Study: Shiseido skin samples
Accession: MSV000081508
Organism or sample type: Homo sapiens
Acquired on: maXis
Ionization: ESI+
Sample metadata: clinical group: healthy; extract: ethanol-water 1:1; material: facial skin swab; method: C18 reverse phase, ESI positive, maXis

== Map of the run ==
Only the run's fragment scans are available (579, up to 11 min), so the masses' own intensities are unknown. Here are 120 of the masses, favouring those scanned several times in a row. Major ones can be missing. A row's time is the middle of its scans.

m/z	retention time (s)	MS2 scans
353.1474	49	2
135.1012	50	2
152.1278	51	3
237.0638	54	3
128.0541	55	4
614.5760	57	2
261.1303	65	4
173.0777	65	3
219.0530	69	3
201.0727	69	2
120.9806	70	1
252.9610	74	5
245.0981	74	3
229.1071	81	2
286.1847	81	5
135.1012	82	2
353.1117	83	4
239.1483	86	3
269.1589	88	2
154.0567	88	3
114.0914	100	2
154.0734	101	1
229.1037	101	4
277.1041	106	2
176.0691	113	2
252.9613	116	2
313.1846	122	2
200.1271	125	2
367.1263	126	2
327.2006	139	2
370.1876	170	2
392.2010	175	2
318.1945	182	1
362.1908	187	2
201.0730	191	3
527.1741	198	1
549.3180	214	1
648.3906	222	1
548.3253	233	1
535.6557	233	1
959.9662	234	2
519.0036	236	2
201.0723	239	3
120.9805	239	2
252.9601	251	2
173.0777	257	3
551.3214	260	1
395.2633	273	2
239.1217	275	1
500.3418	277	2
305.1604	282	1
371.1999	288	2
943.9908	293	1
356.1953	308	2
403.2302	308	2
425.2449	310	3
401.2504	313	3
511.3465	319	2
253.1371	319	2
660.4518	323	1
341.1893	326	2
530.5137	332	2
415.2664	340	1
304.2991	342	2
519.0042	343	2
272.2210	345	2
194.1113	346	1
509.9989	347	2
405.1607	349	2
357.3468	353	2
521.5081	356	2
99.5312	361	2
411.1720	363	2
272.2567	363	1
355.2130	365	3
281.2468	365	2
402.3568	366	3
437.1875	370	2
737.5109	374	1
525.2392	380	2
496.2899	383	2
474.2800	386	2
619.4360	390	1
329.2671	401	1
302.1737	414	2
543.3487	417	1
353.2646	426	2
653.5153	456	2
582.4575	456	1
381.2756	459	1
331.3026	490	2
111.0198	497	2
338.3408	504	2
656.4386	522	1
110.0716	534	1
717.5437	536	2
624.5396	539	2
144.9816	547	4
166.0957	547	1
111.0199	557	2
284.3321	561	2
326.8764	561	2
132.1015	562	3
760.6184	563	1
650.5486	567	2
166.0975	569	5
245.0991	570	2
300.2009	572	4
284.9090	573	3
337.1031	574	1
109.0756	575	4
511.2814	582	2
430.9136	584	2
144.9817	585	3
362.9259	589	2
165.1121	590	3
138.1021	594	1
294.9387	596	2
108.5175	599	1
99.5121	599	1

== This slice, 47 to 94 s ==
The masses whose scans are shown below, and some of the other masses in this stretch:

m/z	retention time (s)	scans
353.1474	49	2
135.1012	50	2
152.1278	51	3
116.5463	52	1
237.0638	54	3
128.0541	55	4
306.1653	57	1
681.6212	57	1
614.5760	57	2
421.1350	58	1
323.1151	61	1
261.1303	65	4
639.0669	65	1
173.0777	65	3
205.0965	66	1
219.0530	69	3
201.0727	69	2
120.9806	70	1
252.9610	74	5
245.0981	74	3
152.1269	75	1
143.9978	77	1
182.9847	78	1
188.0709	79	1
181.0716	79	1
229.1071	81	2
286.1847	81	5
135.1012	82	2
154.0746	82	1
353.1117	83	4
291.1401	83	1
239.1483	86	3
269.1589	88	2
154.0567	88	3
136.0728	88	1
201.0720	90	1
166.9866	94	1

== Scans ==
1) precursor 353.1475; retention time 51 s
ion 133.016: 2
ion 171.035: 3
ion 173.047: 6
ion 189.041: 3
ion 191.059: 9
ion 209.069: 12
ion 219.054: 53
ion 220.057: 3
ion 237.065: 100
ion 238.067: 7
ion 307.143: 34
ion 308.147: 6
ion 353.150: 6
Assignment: Ion formula probably C20H21N2O4+. Estimated probability 0.71.
Peak formulas, by exact mass:
353.150: precursor
307.143: C19H19N2O2+ loss of CH2O2
237.065: C14H9N2O2+
209.069: C13H9N2O+
191.059: C13H7N2+

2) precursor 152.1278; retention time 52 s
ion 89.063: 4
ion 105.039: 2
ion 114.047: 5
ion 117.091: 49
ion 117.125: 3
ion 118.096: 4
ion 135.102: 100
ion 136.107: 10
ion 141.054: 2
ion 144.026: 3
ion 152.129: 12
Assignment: Ion C6H18NO3+, likely [M+NH4]+ of C6H14O3; structure open. Estimated probability 0.81. Class: Organooxygen compounds.
Peak formulas, by exact mass:
152.129: precursor
135.102: C6H15O3+ loss of NH3
117.091: C6H13O2+ loss of H2O + NH3
Chance of each structure for C6H14O3 [M+NH4]+:
1,1'-oxydi-2-propanol, CC(O)COCC(C)O: 0.17
poly(propylene glycol) macromolecule, CC(O)COC(C)CO: 0.12
3-(3-hydroxypropoxy)propan-1-ol, OCCCOCCCO: 0.07
none of these: 0.64

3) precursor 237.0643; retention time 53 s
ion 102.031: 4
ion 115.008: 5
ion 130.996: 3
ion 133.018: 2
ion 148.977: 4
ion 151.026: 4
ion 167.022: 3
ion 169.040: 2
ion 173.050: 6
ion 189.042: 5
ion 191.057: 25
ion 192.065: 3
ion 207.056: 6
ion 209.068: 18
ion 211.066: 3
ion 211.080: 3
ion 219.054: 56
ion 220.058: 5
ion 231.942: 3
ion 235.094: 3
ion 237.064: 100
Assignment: Ion C14H9N2O2+, likely [M+H]+ of C14H8N2O2; structure open. A better scan would help confirm this. Estimated probability 0.84.
Peak formulas, by exact mass:
237.064: precursor
207.056: C13H7N2O+ loss of CH2O
Chance of each structure for C14H8N2O2 [M+H]+:
O=c1[nH]c2cc3c4c(cccc4c2[nH]c1=O)C=C3: 0.22
O=c1ccc2nc(O)cc3c4ccccc4n1c23: 0.09
O=c1cccc(C#CC#Cc2cccc(=O)[nH]2)[nH]1: 0.07
none of these: 0.62

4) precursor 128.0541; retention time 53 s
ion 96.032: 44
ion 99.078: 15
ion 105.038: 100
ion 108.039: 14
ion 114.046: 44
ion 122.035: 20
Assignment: Ion formula probably C6H10NS+. A better scan would help confirm this. Much of the strong signal is not assigned to this ion.

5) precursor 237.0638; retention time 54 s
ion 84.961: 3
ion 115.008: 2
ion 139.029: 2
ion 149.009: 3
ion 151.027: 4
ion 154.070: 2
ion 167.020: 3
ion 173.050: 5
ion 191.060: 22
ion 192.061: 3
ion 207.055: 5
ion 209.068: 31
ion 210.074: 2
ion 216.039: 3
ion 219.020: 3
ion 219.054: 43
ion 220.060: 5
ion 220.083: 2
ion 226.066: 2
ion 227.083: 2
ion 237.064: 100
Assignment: Ion C14H9N2O2+, likely [M+H]+ of C14H8N2O2; structure open. A better scan would help confirm this. Estimated probability 0.83.
Peak formulas, by exact mass:
237.064: precursor
207.055: C13H7N2O+ loss of CH2O
191.060: C13H7N2+ loss of CH2O2
Chance of each structure for C14H8N2O2 [M+H]+:
O=c1[nH]c2cc3c4c(cccc4c2[nH]c1=O)C=C3: 0.22
O=c1ccc2nc(O)cc3c4ccccc4n1c23: 0.09
O=c1cccc(C#CC#Cc2cccc(=O)[nH]2)[nH]1: 0.07
none of these: 0.62

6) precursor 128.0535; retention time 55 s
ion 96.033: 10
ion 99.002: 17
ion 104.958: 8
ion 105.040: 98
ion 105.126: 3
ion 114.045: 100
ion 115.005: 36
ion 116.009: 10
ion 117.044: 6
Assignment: Ion formula probably C6H10NS+. A better scan would help confirm this. Much of the strong signal is not assigned to this ion.

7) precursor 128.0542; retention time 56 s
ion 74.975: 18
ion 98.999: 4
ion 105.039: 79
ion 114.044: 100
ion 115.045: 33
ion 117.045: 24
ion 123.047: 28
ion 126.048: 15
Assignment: Ion formula probably C6H10NS+. A better scan would help confirm this. Much of the strong signal is not assigned to this ion.

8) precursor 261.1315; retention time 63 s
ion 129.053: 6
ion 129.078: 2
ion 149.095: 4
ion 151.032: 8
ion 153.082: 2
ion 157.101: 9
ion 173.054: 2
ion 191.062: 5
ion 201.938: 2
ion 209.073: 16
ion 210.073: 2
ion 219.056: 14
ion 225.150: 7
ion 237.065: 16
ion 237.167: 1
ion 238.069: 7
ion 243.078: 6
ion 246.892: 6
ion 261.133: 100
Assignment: Ion formula probably C10H22NaO6+. Another ion of the same compound would help confirm this.

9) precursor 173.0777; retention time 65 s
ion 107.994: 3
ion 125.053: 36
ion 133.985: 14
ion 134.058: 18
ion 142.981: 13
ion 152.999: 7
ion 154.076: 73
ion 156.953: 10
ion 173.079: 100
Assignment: Ion formula probably C6H14NaO4+. Another ion of the same compound would help confirm this. Much of the strong signal is not assigned to this ion.

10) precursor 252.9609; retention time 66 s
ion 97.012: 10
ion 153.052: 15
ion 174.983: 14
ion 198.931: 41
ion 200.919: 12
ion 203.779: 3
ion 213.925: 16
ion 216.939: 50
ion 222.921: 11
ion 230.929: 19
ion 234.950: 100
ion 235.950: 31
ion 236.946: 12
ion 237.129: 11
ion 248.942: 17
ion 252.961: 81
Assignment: Reads as inorganic or metal-containing ion. Estimated probability 0.80.

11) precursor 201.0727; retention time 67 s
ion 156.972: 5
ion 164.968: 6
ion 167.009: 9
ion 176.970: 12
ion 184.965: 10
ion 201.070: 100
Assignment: Reads as inorganic or metal-containing ion. A better scan would help confirm this. Estimated probability 0.58.

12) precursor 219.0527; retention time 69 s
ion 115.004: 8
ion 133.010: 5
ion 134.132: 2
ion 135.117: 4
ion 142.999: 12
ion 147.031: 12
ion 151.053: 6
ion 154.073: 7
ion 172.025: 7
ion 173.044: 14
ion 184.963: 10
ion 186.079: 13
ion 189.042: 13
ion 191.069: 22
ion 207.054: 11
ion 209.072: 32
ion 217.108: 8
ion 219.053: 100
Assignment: Likely calcium adduct ion: CaC7H15O5+. A better scan would help confirm this. Estimated probability 0.88.

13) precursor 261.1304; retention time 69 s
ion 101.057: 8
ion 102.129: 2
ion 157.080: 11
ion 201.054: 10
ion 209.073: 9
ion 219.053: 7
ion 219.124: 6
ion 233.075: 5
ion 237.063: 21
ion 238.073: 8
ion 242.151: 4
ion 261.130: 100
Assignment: Ion formula probably C10H22NaO6+. Another ion of the same compound would help confirm this.

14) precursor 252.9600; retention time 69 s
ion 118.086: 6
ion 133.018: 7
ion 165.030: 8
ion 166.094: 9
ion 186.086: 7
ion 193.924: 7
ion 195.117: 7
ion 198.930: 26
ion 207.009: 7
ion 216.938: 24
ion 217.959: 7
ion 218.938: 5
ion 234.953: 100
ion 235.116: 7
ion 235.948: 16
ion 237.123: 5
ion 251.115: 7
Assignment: Reads as inorganic or metal-containing ion. Estimated probability 0.80.

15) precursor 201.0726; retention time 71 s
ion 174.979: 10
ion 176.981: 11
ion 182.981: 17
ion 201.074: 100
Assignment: Reads as inorganic or metal-containing ion. A better scan would help confirm this. Estimated probability 0.76.

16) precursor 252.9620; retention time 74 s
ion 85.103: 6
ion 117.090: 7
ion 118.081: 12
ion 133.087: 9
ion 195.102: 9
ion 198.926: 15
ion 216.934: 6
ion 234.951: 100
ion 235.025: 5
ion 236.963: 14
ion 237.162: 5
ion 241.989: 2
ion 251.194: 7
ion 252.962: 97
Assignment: Reads as inorganic or metal-containing ion. A better scan would help confirm this. Estimated probability 0.77.

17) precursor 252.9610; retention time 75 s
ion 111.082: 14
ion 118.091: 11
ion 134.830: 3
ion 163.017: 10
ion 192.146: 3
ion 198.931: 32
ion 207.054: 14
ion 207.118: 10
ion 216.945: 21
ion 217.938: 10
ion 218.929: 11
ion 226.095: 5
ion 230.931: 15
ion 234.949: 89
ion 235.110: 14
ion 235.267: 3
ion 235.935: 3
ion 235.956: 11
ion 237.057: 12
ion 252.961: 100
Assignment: Reads as inorganic or metal-containing ion. A better scan would help confirm this. Estimated probability 0.75.

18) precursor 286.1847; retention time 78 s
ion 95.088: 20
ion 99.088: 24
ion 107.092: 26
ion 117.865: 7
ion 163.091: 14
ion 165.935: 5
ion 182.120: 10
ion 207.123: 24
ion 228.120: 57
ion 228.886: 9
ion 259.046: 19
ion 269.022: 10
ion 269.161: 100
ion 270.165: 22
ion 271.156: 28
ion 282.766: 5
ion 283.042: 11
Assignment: The ion is C11H28NO7+. A better scan would help confirm this.

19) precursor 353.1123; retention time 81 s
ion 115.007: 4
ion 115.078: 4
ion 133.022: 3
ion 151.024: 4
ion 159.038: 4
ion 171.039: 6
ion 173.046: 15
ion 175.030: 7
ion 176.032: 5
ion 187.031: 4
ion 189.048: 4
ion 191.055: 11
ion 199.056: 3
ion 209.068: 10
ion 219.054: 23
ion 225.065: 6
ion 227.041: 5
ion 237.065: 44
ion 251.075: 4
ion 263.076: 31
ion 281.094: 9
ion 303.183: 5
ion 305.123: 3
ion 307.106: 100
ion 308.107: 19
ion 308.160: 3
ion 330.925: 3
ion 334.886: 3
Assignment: Ion formula probably C19H17N2O5+. A better scan would help confirm this. Estimated probability 0.72.
Peak formulas, by exact mass:
307.106: C18H15N2O3+ loss of CH2O2
281.094: C16H13N2O3+ loss of C3H4O2
237.065: C14H9N2O2+
225.065: C13H9N2O2+
173.046: C7H9O5+
171.039: C6H7N2O4+

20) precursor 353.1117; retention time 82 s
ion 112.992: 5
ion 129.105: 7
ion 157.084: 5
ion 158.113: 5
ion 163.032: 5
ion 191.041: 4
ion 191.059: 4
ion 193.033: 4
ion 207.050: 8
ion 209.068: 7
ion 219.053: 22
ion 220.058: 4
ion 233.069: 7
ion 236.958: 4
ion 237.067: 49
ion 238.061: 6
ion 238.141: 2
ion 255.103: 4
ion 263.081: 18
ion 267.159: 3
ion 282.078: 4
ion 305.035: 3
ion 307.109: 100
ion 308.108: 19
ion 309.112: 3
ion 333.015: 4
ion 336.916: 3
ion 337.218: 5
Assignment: Ion formula probably C19H17N2O5+. A better scan would help confirm this. Estimated probability 0.73.
Peak formulas, by exact mass:
307.109: C18H15N2O3+ loss of CH2O2
282.078: C16H12NO4+ loss of C3H5NO
263.081: C16H11N2O2+ loss of C3H6O3
237.067: C14H9N2O2+
233.069: C15H9N2O+
191.059: C13H7N2+

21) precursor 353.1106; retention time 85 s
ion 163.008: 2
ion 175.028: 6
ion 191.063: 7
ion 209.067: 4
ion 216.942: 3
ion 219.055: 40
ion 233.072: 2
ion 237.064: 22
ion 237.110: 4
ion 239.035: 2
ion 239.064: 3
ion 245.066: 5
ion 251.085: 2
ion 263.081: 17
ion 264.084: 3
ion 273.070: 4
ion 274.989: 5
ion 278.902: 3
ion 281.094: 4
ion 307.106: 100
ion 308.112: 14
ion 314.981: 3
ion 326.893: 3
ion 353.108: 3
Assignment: Ion formula probably C19H17N2O5+. A better scan would help confirm this. Estimated probability 0.75.
Peak formulas, by exact mass:
307.106: C18H15N2O3+ loss of CH2O2
281.094: C16H13N2O3+ loss of C3H4O2
263.081: C16H11N2O2+ loss of C3H6O3

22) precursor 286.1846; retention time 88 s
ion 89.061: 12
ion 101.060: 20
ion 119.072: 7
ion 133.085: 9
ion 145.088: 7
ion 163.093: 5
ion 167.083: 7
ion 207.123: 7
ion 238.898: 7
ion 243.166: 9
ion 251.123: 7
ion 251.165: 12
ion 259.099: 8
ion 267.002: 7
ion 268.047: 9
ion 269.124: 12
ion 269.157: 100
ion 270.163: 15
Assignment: Ion C11H28NO7+, likely [M+NH4]+ of C11H24O7; structure open. A better scan would help confirm this. Estimated probability 0.83.
Peak formulas, by exact mass:
269.157: C11H25O7+ loss of NH3
207.123: C9H19O5+
133.085: C6H13O3+
119.072: C5H11O3+
101.060: C5H9O2+
89.061: C4H9O2+
Chance of each structure for C11H24O7 [M+NH4]+:
2-[2-[2,3-bis(2-hydroxyethoxy)propoxy]ethoxy]ethanol, OCCOCCOCC(COCCO)OCCO: 0.11
1,3-bis[2-(2-hydroxyethoxy)ethoxy]propan-2-ol, OCCOCCOCC(O)COCCOCCO: 0.11
OCCOCC(CO)(COCCO)COCCO: 0.06
COCC(CO)(CO)COCC(CO)(CO)CO: 0.05
none of these: 0.67

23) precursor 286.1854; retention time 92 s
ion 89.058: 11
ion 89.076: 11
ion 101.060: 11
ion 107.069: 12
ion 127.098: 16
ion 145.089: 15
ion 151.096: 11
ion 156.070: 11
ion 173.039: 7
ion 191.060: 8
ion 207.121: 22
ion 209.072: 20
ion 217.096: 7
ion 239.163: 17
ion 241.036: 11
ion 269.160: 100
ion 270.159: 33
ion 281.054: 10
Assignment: Ion C11H28NO7+, likely [M+NH4]+ of C11H24O7; structure open. A better scan would help confirm this. Estimated probability 0.92.
Peak formulas, by exact mass:
269.160: C11H25O7+ loss of NH3
207.121: C9H19O5+
151.096: C6H15O4+
107.069: C4H11O3+
101.060: C5H9O2+
Chance of each structure for C11H24O7 [M+NH4]+:
2-[2-[2,3-bis(2-hydroxyethoxy)propoxy]ethoxy]ethanol, OCCOCCOCC(COCCO)OCCO: 0.12
1,3-bis[2-(2-hydroxyethoxy)ethoxy]propan-2-ol, OCCOCCOCC(O)COCCOCCO: 0.12
OCCOCC(CO)(COCCO)COCCO: 0.06
COCC(CO)(CO)COCC(CO)(CO)CO: 0.06
none of these: 0.64

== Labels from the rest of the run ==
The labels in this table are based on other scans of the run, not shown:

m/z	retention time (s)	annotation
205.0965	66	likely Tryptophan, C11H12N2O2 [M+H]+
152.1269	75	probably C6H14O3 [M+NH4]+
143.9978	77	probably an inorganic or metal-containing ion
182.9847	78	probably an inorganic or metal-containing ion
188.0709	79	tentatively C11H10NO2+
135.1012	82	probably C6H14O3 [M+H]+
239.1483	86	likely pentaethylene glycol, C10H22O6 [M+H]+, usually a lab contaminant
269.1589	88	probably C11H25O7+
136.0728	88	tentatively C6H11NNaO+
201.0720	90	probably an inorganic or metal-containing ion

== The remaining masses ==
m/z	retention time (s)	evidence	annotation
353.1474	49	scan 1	tentatively C20H21N2O4+
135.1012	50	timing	probably [M+H]+ of the molecule that gives 152.1278 (C6H14O3)
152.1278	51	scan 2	probably C6H14O3 [M+NH4]+
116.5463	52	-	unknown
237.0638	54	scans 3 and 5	probably C14H8N2O2 [M+H]+
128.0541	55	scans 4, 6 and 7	tentatively C6H10NS+ (the spectrum may be mixed)
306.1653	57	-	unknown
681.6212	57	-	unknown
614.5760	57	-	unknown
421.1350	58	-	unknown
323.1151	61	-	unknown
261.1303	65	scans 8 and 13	tentatively C10H22NaO6+
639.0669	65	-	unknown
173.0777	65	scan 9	tentatively C6H14NaO4+ (the spectrum may be mixed)
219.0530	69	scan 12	probably a calcium adduct ion
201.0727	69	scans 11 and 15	probably an inorganic or metal-containing ion
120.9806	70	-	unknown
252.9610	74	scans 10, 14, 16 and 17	probably an inorganic or metal-containing ion
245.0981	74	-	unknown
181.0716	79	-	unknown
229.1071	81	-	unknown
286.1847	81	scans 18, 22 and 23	probably C11H24O7 [M+NH4]+
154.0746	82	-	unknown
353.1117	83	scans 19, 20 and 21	tentatively C19H17N2O5+
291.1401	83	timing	probably [M+Na]+ of the molecule that gives 286.1847 (C11H24O7)
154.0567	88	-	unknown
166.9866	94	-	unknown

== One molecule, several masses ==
- At 51 s, 2 masses probably come from one molecule, C6H14O3: 152.1278 [M+NH4]+ and 135.1012 [M+H]+.
- At 81 s, 2 masses probably come from one molecule, C11H24O7: 286.1847 [M+NH4]+ and 291.1401 [M+Na]+.